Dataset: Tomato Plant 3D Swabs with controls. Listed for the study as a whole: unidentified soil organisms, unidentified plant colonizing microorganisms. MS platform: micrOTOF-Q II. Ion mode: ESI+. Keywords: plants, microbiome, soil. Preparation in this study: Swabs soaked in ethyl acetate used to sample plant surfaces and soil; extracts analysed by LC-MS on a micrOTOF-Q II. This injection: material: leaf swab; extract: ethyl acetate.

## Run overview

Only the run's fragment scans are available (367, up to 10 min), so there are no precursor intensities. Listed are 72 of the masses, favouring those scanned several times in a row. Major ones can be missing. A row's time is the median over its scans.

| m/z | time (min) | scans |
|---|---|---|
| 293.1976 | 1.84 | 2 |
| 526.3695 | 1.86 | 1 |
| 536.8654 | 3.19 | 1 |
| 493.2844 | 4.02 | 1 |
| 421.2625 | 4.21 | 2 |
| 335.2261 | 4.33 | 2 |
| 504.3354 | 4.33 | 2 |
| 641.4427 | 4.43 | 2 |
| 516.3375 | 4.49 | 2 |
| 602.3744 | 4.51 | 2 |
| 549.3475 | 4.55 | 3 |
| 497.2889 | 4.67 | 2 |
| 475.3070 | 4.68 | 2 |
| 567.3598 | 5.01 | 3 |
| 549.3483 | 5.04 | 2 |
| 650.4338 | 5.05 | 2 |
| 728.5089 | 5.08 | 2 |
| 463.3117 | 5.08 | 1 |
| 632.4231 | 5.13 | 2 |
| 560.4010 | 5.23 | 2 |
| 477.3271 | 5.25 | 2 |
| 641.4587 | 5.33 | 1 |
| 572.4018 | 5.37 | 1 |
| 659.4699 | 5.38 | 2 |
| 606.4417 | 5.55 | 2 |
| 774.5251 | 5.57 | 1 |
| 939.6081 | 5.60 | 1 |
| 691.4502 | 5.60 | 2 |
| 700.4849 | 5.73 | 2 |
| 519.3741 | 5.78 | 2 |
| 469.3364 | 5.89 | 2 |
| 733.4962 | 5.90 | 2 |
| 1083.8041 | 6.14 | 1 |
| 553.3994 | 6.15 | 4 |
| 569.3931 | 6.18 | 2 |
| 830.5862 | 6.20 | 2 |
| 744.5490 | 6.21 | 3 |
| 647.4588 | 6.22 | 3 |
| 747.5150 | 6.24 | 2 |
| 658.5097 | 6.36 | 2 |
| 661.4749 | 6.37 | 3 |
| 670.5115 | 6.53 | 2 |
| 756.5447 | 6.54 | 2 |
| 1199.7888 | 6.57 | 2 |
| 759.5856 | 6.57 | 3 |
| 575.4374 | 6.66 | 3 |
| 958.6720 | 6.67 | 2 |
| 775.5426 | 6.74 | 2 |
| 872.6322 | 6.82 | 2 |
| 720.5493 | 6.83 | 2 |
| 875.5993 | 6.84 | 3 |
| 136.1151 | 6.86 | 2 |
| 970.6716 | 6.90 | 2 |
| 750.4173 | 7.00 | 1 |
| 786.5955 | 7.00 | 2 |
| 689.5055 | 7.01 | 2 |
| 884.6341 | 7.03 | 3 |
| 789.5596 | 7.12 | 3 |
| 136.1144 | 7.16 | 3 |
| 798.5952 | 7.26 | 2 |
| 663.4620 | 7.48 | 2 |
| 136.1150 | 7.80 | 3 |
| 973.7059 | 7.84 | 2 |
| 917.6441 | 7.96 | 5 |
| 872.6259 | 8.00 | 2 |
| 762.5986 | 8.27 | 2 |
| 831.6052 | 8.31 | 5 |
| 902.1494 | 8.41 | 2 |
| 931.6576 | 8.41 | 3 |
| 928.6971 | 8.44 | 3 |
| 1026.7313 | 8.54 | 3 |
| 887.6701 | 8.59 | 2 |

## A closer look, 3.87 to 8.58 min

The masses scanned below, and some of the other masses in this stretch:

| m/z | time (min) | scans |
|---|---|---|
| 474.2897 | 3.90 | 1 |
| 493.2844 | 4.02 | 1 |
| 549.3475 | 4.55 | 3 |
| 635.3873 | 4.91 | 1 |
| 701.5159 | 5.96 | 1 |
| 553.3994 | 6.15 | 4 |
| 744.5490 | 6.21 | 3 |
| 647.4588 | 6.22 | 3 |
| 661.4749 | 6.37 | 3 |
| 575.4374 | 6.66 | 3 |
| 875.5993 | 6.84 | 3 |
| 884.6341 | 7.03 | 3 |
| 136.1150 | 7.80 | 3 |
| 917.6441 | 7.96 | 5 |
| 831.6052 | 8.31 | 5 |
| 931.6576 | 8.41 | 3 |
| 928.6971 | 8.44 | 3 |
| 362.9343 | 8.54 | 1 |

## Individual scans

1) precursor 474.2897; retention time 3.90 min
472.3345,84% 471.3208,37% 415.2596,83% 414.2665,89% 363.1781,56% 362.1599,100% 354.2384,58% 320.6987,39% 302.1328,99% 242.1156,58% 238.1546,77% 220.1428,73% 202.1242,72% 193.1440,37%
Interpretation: Ion formula probably C25H41NNaO6+. This scan alone may not settle the call. Confidence 0.69.
Annotated peaks:
193.1440 = C9H21O4+
202.1242 = C13H16NO+
242.1156 = C13H17NNaO2+
362.1599 = C17H25NNaO6+

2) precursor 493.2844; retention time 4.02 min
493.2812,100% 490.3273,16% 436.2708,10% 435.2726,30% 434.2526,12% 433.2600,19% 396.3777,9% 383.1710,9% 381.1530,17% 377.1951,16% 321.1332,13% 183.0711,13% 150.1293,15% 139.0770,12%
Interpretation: Ion formula probably C25H42NaO8+. This scan alone may not settle the call. Confidence 0.66.
Annotated peaks:
139.0770 = C8H11O2+
321.1332 = C15H22NaO6+
377.1951 = C19H30NaO6+
381.1530 = C17H26NaO8+
493.2812 = C25H42NaO8+ (precursor)

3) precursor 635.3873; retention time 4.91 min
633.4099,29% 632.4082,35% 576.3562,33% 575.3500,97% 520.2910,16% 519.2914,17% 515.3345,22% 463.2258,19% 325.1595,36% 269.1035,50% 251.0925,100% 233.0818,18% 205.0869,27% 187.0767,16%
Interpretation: C33H56NaO10+; most likely C33H56O10 as [M+Na]+. No structure assigned. Confidence 0.71.
Annotated peaks:
187.0767 = C12H11O2+
519.2914 = C27H44NaO8+

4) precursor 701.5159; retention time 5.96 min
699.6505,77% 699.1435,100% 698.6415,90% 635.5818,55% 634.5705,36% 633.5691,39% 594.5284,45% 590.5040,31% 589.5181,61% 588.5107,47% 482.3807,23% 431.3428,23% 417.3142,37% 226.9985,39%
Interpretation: Ion formula probably C39H74O8P+.

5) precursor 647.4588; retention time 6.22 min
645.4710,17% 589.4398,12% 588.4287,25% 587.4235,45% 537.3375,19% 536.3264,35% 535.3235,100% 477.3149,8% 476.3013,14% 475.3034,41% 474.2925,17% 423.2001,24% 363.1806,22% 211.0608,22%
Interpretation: Ion formula probably C36H64NaO8+. Confidence 0.51.
Annotated peaks:
363.1806 = C18H28NaO6+
423.2001 = C20H32NaO8+
475.3034 = C26H44NaO6+
535.3235 = C28H48NaO8+
537.3375 = C28H50NaO8+
589.4398 = C34H62NaO6+ loss of C2H2O2

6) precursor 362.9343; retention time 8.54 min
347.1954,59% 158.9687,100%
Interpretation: Likely inorganic or metal-containing ion. This scan alone may not settle the call. Confidence 0.76.

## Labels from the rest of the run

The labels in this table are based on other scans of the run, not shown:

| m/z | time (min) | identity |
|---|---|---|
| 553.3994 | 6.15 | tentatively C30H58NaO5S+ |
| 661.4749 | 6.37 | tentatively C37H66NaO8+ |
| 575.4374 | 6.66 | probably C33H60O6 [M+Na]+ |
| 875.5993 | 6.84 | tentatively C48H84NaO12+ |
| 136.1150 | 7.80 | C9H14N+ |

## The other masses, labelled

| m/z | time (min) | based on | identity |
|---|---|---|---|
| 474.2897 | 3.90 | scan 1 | tentatively C25H41NNaO6+ |
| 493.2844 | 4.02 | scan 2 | tentatively C25H42NaO8+ |
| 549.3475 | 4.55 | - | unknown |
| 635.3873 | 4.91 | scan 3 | probably C33H56O10 [M+Na]+ |
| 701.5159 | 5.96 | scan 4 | tentatively C39H74O8P+ |
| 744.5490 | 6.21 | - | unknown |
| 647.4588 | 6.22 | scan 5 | tentatively C36H64NaO8+ |
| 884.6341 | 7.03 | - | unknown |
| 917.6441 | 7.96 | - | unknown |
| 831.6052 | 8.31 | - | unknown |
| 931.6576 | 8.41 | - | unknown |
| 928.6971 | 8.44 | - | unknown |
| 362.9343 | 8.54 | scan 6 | probably an inorganic or metal-containing ion |